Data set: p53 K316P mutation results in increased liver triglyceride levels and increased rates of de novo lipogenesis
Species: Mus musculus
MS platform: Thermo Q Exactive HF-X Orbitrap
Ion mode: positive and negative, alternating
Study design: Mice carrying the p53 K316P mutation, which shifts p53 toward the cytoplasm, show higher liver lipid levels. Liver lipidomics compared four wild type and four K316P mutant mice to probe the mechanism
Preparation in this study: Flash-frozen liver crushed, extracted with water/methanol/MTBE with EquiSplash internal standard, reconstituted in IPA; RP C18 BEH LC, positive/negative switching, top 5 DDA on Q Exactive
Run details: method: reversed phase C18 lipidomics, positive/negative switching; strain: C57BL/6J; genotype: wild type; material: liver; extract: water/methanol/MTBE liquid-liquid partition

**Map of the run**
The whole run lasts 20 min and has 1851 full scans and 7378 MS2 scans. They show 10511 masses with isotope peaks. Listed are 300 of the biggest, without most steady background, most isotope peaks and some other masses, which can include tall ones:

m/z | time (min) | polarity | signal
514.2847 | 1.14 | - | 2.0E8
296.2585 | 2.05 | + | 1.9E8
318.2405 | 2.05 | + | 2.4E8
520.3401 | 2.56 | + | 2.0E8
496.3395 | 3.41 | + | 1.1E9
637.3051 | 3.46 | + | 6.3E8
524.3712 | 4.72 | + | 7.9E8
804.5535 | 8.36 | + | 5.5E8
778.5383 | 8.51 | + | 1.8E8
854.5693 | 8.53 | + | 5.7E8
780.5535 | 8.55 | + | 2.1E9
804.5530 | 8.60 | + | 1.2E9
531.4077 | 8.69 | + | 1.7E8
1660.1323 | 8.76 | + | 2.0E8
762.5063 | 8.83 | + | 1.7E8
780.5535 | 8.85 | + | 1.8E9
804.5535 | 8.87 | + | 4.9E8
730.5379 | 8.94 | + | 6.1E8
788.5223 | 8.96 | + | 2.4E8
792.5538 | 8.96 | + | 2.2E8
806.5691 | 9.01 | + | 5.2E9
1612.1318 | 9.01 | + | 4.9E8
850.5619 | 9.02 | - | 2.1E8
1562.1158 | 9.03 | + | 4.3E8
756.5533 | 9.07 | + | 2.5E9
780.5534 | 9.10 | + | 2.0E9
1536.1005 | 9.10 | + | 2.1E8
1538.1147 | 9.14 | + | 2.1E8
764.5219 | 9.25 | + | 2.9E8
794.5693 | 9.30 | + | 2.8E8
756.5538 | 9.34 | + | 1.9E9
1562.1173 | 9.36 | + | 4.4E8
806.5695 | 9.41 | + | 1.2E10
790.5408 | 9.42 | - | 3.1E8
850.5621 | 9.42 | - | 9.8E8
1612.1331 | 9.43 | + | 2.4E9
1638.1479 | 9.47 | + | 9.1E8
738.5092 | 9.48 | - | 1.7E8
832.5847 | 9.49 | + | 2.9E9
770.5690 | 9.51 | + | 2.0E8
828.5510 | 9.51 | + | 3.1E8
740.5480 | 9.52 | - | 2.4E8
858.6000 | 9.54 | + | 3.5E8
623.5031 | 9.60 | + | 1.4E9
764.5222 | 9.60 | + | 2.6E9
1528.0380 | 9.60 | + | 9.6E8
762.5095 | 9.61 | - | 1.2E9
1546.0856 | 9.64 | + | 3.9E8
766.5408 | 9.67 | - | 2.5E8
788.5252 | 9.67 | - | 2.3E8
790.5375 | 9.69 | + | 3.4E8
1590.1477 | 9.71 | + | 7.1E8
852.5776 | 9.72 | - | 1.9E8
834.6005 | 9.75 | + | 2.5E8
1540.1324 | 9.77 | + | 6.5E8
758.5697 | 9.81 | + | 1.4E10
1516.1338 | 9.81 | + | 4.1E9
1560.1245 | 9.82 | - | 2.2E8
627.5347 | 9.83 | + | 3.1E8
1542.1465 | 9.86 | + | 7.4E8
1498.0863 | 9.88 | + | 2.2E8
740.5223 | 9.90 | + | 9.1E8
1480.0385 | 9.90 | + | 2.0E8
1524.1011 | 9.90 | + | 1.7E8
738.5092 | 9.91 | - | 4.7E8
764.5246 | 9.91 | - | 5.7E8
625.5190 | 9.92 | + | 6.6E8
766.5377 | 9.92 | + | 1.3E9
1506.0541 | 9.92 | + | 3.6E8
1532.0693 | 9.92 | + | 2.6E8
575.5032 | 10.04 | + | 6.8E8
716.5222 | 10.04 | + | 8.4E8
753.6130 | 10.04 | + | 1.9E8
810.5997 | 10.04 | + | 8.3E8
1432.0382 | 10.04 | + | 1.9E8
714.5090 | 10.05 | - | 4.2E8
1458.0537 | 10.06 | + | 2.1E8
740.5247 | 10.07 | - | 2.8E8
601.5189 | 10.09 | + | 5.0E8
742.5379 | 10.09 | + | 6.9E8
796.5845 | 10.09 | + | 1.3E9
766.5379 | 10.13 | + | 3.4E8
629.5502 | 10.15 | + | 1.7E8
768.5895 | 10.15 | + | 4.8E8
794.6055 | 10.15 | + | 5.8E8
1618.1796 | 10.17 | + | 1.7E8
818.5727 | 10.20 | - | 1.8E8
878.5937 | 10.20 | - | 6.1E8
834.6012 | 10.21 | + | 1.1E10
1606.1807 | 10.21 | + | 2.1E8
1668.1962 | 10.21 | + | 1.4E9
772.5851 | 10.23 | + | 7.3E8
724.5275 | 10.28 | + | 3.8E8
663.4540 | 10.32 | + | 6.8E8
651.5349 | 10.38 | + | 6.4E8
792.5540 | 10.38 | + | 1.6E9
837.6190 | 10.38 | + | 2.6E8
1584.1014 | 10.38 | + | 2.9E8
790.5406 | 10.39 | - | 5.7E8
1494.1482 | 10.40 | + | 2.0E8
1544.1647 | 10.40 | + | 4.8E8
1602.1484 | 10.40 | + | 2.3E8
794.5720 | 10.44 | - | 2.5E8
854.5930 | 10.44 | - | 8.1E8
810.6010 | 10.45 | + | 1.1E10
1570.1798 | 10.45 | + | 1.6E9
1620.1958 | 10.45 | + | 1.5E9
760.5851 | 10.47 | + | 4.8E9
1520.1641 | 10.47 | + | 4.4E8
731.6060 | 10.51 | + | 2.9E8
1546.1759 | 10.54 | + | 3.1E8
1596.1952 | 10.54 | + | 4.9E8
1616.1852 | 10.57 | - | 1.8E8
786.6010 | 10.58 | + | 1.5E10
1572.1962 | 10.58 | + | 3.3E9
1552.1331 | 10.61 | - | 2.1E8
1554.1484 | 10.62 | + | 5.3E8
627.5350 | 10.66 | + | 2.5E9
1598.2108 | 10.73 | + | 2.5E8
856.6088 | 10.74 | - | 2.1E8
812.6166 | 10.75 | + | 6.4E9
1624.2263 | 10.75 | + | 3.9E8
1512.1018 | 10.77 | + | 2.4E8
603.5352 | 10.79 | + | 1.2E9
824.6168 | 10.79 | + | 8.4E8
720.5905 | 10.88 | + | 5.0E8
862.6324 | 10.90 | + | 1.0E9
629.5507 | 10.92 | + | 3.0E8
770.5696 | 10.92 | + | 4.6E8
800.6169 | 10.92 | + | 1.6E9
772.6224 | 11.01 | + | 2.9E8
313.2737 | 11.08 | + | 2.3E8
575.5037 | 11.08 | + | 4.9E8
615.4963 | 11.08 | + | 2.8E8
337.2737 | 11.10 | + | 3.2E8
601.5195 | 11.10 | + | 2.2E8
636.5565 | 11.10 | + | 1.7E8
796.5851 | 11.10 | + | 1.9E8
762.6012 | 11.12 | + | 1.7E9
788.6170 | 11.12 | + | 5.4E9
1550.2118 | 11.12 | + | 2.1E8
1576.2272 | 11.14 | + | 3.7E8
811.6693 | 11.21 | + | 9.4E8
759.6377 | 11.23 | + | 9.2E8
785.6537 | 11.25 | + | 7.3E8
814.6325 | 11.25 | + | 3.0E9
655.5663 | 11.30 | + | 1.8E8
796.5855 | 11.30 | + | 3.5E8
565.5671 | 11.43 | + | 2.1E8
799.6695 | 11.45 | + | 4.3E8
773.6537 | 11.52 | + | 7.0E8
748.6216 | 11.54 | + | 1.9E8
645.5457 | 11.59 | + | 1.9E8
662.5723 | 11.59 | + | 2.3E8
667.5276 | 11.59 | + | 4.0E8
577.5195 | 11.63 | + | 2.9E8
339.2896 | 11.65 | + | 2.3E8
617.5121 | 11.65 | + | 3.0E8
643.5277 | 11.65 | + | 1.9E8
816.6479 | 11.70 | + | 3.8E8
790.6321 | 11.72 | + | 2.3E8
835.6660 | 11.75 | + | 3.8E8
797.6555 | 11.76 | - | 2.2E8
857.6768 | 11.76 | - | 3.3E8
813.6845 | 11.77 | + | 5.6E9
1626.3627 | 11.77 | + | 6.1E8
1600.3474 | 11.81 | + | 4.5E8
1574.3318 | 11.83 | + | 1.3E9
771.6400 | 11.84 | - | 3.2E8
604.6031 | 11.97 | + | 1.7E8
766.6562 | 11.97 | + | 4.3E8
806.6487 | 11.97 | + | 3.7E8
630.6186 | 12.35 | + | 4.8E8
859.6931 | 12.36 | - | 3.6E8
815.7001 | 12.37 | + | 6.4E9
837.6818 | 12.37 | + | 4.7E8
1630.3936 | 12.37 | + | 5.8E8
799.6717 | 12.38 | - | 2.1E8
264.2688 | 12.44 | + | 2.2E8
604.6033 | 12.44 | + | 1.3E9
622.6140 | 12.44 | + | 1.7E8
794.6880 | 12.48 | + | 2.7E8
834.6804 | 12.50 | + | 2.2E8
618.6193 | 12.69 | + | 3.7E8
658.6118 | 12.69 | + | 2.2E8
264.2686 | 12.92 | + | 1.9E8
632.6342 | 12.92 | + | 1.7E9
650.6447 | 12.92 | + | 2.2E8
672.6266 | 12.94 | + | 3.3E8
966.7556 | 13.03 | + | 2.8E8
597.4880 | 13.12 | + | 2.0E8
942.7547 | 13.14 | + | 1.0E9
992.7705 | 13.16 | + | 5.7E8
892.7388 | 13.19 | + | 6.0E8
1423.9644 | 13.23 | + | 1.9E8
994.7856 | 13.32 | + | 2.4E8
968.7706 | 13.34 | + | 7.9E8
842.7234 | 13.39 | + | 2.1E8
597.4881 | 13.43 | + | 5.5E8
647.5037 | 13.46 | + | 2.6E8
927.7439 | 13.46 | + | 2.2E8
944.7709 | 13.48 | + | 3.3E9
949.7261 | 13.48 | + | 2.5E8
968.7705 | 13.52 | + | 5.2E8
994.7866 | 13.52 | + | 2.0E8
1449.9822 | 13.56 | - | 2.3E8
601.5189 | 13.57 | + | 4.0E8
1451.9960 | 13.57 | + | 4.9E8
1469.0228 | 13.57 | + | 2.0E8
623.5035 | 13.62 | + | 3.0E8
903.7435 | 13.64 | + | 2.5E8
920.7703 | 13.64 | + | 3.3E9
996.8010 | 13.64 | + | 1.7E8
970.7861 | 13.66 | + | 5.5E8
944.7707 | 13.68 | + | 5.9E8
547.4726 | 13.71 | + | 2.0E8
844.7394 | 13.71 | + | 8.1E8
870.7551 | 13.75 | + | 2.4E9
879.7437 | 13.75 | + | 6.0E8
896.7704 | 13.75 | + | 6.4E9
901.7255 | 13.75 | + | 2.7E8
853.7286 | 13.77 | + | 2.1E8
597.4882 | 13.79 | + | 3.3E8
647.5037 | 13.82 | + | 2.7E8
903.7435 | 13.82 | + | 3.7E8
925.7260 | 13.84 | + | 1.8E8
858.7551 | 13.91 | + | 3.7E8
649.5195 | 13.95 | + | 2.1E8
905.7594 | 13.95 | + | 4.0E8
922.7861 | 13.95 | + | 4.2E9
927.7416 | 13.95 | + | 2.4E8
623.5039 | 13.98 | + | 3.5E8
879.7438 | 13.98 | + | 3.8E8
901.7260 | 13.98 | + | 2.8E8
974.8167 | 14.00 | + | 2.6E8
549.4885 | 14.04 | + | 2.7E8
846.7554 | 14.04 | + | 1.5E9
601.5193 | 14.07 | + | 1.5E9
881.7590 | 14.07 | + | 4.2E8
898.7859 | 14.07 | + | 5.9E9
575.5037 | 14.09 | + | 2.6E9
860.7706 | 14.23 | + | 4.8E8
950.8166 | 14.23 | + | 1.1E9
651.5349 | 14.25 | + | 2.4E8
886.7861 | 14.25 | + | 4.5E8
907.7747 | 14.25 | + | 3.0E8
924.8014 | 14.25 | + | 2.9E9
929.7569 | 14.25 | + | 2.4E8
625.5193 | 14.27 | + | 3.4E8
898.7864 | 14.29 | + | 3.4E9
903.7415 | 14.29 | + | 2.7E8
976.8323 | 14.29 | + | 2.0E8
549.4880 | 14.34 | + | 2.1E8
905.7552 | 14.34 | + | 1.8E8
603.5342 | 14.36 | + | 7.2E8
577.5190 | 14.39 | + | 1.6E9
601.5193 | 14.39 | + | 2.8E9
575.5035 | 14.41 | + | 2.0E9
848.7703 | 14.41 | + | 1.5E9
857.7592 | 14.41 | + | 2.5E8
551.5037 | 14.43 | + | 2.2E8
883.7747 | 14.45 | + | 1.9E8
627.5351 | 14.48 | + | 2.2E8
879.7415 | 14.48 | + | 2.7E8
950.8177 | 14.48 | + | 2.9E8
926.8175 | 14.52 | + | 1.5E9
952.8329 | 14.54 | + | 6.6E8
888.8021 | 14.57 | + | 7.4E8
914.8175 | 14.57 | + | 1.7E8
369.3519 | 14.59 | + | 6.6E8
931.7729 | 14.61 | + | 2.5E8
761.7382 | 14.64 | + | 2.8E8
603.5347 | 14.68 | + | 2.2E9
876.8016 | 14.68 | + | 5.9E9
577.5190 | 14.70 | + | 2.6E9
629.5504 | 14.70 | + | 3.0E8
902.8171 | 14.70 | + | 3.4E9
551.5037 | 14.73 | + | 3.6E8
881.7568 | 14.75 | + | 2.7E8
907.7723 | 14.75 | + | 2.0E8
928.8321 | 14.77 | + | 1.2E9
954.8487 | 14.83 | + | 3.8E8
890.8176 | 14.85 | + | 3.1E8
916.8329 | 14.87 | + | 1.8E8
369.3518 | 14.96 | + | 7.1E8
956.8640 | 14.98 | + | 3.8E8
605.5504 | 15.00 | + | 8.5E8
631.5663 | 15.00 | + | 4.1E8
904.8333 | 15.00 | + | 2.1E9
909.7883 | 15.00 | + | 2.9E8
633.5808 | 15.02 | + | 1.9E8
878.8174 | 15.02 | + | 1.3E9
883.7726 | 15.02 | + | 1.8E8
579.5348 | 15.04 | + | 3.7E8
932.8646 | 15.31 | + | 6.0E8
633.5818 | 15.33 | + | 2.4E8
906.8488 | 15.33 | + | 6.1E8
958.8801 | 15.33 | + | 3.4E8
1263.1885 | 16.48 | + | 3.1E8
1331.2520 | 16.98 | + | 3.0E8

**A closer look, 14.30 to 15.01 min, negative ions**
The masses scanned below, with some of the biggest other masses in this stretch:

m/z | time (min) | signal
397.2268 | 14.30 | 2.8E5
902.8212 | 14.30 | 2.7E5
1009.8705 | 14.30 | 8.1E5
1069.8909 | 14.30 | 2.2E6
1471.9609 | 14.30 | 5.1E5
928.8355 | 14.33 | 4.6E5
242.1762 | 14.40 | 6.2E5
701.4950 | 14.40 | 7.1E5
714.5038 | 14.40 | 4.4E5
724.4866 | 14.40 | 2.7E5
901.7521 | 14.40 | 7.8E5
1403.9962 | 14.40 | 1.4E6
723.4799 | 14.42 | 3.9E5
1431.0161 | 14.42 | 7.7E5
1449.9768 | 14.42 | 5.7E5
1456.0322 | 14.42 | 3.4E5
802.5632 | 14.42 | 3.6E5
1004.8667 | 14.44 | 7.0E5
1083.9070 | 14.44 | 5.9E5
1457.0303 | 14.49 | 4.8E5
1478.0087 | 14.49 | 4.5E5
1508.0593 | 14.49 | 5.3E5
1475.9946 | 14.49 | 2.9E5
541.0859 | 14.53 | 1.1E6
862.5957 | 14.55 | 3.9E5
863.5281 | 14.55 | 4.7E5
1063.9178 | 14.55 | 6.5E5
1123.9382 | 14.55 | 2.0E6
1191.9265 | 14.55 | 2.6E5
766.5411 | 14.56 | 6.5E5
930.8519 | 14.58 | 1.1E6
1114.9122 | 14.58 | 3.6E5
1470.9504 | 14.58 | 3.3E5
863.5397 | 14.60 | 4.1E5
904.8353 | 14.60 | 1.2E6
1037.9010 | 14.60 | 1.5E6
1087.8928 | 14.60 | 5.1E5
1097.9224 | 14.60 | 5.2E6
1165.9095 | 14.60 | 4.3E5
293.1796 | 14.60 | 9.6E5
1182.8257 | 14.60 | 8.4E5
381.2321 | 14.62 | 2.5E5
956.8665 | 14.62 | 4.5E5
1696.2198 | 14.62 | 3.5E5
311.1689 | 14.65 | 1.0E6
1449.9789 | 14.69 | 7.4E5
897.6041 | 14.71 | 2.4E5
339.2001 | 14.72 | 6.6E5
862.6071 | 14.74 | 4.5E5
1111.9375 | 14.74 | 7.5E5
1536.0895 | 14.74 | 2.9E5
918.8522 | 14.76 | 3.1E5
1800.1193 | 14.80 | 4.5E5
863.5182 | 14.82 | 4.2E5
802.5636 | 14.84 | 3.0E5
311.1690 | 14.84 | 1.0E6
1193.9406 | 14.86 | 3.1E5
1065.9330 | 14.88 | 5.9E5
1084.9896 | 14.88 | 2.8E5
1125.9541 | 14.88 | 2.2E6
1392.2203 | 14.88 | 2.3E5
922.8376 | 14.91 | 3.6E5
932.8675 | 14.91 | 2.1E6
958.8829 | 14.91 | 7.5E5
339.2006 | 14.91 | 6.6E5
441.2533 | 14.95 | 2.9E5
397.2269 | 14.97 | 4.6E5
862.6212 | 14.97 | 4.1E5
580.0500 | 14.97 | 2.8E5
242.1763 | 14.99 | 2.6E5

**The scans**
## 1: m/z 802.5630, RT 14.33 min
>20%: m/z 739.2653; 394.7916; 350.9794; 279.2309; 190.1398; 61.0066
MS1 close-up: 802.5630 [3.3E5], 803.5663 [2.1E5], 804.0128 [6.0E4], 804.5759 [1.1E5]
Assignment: Tentative composition C43H81NO10P-. This scan alone may not settle the call. Some main peaks are unassigned, so the spectrum may be mixed.

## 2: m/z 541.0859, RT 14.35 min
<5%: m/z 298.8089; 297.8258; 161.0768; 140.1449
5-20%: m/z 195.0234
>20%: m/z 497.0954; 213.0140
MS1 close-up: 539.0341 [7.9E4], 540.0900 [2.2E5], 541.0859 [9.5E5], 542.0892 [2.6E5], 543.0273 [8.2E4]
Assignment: Tentative formulas, best first: C24H21N4O7S2-, score 0.09.

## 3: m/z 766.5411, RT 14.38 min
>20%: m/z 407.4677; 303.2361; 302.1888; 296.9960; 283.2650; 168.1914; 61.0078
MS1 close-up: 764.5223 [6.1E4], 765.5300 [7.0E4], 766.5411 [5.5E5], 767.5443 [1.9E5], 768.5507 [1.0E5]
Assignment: Tentative composition C43H77NO8P-. (p = 0.59).
Peak formulas, by exact mass:
m/z 283.2650 C18H35O2-
m/z 302.1888 C15H29NO3P-

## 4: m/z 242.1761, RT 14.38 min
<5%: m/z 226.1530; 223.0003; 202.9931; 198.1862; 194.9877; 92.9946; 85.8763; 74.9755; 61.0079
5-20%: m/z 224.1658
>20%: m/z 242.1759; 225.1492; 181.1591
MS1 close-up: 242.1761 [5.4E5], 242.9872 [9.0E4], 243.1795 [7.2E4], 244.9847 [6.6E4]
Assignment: Tentative composition C13H24NO3-. This spectrum alone may not be enough to confirm it.

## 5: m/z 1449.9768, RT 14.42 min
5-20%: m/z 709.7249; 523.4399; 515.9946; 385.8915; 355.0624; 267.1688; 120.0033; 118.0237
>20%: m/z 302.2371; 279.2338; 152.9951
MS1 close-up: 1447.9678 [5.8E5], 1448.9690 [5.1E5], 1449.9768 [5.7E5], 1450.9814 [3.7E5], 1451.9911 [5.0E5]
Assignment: Tentative composition C81H143O17P2-. This scan alone may not settle the call.

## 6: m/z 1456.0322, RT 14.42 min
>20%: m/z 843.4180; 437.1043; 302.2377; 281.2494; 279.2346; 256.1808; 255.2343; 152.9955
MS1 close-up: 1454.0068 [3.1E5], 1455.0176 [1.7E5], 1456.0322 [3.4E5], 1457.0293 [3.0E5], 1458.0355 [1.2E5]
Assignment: Tentative composition C81H149O17P2-. (p = 0.56).
Peak formulas, by exact mass:
m/z 152.9955 C3H6O5P-
m/z 255.2343 C16H31O2-
m/z 279.2346 C18H31O2-
m/z 281.2494 C18H33O2-

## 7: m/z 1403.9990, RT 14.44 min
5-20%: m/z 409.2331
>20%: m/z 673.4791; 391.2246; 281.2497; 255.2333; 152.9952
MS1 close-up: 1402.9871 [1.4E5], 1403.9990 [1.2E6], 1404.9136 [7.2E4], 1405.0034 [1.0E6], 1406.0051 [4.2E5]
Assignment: C77H145O17P2-; most likely C77H146O17P2 as [M-H]-. No structure assigned. This scan alone may not settle the call. (p = 0.73).
Peak formulas, by exact mass:
m/z 255.2333 C16H31O2-
m/z 281.2497 C18H33O2-

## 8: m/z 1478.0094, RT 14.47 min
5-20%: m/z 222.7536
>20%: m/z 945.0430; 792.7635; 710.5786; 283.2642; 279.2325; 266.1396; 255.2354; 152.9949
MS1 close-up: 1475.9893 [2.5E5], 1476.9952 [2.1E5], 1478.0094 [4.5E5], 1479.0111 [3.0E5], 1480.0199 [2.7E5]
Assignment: Tentative composition C83H147O17P2-.

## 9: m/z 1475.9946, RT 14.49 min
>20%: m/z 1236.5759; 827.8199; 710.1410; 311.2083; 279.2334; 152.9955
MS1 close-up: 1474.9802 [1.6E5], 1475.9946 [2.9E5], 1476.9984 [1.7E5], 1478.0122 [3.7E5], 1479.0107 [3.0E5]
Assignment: Tentatively the lipid CL 74:8 (C83H146O17P2, [M-H]-). This scan alone may not settle the call. (p = 0.55).
Peak formulas, by exact mass:
m/z 152.9955 C3H6O5P-
m/z 279.2334 C18H31O2-

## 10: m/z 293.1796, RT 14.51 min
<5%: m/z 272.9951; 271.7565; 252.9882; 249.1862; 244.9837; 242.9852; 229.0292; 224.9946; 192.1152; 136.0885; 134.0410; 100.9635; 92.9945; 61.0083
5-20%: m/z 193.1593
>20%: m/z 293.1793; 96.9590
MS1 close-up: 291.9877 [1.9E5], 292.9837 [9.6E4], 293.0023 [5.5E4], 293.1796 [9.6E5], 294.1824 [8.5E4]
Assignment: C14H29O4S-; most likely C14H30O4S as [M-H]-. No structure assigned.

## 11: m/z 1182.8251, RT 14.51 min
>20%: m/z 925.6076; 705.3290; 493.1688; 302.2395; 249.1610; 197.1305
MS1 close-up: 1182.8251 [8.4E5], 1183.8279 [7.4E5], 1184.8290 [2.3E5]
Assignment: Tentative composition C62H108N11O11-. Another ion of the same compound would help confirm this. (p = 0.76).
Peak formulas, by exact mass:
m/z 197.1305 C10H17N2O2-
m/z 249.1610 C14H21N2O2-
m/z 925.6076 C50H81N6O10-

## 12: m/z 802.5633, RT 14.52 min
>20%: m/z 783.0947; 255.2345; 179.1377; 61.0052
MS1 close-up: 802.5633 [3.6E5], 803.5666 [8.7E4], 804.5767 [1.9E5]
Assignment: The ion is C43H81NO10P-. This scan alone may not settle the call. Some main peaks are unassigned, so the spectrum may be mixed.

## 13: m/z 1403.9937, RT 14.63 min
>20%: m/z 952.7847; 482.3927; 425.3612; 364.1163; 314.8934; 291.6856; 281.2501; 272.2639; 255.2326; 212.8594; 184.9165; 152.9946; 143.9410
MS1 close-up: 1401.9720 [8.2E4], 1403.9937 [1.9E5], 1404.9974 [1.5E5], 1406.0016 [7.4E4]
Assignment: Tentative composition C77H145O17P2-. This scan alone may not settle the call.

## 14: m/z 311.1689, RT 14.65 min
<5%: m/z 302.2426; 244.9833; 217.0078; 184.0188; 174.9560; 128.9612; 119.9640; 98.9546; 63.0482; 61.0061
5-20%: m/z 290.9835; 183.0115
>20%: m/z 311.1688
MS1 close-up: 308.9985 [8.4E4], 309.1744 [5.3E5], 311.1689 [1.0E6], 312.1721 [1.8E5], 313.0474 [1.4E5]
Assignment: C17H27O3S-; most likely C17H28O3S as [M-H]-. No structure assigned.

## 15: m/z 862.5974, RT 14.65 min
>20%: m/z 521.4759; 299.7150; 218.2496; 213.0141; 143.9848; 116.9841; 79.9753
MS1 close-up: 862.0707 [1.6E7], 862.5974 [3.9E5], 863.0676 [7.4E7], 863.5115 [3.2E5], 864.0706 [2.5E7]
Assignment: Tentative composition C49H85NO9P-. The spectrum may be mixed.

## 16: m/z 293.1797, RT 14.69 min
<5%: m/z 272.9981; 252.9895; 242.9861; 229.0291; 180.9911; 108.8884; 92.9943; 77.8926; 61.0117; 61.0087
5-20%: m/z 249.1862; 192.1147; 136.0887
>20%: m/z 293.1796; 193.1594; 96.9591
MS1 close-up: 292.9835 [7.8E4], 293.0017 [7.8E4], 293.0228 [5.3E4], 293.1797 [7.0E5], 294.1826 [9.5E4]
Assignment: C14H29O4S-; most likely C14H30O4S as [M-H]-. No structure assigned.

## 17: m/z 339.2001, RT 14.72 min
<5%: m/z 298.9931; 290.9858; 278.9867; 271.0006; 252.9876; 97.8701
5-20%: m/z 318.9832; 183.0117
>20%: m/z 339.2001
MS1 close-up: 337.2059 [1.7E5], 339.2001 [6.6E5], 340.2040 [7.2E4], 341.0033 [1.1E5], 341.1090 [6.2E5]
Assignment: C19H31O3S-; most likely C19H32O3S as [M-H]-. No structure assigned.

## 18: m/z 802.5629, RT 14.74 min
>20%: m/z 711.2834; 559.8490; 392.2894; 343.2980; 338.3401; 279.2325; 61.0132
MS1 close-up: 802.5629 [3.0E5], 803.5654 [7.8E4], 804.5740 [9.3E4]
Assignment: Tentative composition C43H81NO10P-.

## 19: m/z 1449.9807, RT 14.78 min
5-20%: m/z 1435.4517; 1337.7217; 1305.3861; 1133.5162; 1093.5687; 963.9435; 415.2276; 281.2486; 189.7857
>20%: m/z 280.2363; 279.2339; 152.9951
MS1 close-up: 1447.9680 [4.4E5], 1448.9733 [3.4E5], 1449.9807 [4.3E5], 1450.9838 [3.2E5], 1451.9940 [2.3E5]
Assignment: Tentative composition C81H143O17P2-. (p = 0.74).
Peak formulas, by exact mass:
m/z 279.2339 C18H31O2-
m/z 281.2486 C18H33O2-

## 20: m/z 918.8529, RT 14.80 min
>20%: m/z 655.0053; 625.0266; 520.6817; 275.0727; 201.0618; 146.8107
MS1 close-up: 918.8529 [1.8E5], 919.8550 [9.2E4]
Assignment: Tentative composition C58H112NO6-. This scan alone may not settle the call. Some main peaks are unassigned, so the spectrum may be mixed.

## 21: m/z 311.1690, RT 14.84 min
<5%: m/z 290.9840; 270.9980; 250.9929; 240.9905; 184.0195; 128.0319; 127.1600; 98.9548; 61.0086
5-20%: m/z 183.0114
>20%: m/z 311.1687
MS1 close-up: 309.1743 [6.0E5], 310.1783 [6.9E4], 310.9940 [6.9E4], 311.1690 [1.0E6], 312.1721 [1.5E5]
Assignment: The ion is C17H27O3S-.

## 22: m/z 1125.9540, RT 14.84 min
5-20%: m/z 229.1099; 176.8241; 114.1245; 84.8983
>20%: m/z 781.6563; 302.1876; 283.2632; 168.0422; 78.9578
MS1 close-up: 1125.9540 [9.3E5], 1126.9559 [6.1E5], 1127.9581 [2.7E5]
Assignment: Tentative composition C66H130N2O9P-. This scan alone may not settle the call.

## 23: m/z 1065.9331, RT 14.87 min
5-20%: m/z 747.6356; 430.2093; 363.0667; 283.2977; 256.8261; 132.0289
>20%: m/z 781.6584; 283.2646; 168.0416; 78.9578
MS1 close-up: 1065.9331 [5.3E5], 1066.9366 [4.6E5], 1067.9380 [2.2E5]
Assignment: Tentative composition C64H126N2O7P-. Another ion of the same compound would help confirm this.

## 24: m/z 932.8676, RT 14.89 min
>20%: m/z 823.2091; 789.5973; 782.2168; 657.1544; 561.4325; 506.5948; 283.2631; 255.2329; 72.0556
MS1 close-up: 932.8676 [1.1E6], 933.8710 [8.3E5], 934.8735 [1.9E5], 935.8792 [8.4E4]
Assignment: Tentative composition C59H114NO6-. This scan alone may not settle the call. Some main peaks are unassigned, so the spectrum may be mixed.

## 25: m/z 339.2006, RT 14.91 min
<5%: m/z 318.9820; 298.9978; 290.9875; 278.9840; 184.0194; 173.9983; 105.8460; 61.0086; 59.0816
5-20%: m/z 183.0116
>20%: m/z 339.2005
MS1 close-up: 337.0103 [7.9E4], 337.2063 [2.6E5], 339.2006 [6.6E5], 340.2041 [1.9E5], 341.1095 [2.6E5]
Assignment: C19H31O3S-; most likely C19H32O3S as [M-H]-. No structure assigned.

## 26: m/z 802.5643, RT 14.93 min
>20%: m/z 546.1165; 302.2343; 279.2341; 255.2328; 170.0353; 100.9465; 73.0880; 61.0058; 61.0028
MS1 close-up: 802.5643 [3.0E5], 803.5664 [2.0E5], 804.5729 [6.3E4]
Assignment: Likely the lipid PC 34:2 (C42H80NO8P, [M+HCOO]-). This scan alone may not settle the call. (p = 0.76).
Peak formulas, by exact mass:
m/z 255.2328 C16H31O2-
m/z 279.2341 C18H31O2-
m/z 302.2343 C16H32NO4-

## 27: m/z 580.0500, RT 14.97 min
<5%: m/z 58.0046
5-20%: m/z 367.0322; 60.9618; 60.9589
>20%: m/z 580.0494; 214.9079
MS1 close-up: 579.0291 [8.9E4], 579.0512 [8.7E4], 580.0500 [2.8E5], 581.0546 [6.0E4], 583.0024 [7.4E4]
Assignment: Likely inorganic or metal-containing ion. (p = 0.80)

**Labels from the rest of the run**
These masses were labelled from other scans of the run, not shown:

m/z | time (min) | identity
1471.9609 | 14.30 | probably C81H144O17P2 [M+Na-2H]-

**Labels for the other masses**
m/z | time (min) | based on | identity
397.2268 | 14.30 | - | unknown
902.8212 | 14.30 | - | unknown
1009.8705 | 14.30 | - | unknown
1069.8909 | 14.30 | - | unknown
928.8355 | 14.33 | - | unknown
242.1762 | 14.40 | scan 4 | tentatively C13H24NO3-
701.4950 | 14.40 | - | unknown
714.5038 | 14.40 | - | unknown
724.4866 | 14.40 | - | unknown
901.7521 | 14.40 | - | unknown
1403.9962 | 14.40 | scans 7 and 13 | probably C77H146O17P2 [M-H]-
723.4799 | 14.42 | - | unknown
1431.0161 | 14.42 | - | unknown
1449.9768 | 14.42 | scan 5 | tentatively C81H143O17P2-
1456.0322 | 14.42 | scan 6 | tentatively C81H149O17P2-
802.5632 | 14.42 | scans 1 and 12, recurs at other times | tentatively C43H81NO10P- (the spectrum may be mixed) (perhaps background, or a peak's tail)
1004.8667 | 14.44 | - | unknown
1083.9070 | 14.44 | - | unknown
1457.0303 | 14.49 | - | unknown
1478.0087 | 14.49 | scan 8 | tentatively C83H147O17P2-
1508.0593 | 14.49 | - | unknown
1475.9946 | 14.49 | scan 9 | tentatively CL 74:8, C83H146O17P2 [M-H]-
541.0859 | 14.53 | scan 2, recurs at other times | unknown (perhaps background, or a peak's tail)
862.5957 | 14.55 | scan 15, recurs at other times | tentatively C49H85NO9P- (the spectrum may be mixed) (perhaps background, or a peak's tail)
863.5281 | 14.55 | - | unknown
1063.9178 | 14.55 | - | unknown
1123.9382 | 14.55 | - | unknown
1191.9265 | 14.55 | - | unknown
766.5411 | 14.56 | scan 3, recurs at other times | tentatively C43H77NO8P- (perhaps background, or a peak's tail)
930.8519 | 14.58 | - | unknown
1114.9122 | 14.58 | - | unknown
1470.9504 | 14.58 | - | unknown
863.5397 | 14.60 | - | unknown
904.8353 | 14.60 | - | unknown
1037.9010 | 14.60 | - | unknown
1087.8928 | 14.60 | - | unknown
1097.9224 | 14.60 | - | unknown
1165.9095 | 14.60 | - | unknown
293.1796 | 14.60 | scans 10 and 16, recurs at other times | probably C14H30O4S [M-H]- (perhaps background, or a peak's tail)
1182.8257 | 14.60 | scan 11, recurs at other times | tentatively C62H108N11O11- (perhaps background, or a peak's tail)
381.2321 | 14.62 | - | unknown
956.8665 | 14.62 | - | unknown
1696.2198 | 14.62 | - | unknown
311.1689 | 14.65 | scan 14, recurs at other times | probably C17H28O3S [M-H]- (perhaps background, or a peak's tail)
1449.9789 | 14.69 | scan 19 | tentatively C81H143O17P2-
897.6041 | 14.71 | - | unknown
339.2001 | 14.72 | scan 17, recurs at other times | probably C19H32O3S [M-H]- (perhaps background, or a peak's tail)
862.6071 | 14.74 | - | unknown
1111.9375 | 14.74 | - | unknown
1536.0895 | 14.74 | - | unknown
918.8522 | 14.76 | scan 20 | tentatively C58H112NO6- (the spectrum may be mixed)
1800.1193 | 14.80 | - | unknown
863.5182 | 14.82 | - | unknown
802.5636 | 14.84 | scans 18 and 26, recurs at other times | likely PC 34:2, C42H80NO8P [M+HCOO]- (perhaps background, or a peak's tail)
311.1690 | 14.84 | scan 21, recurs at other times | probably C17H27O3S- (perhaps background, or a peak's tail)
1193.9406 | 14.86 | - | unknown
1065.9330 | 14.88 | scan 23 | tentatively C64H126N2O7P-
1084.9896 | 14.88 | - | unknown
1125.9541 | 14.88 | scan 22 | tentatively C66H130N2O9P-
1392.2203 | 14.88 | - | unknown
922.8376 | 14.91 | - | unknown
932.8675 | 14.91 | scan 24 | tentatively C59H114NO6- (the spectrum may be mixed)
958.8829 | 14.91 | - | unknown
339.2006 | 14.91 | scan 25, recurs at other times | probably C19H32O3S [M-H]- (perhaps background, or a peak's tail)
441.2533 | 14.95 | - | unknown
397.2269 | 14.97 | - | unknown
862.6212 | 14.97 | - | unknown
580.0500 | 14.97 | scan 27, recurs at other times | probably an inorganic or metal-containing ion (perhaps background, or a peak's tail)
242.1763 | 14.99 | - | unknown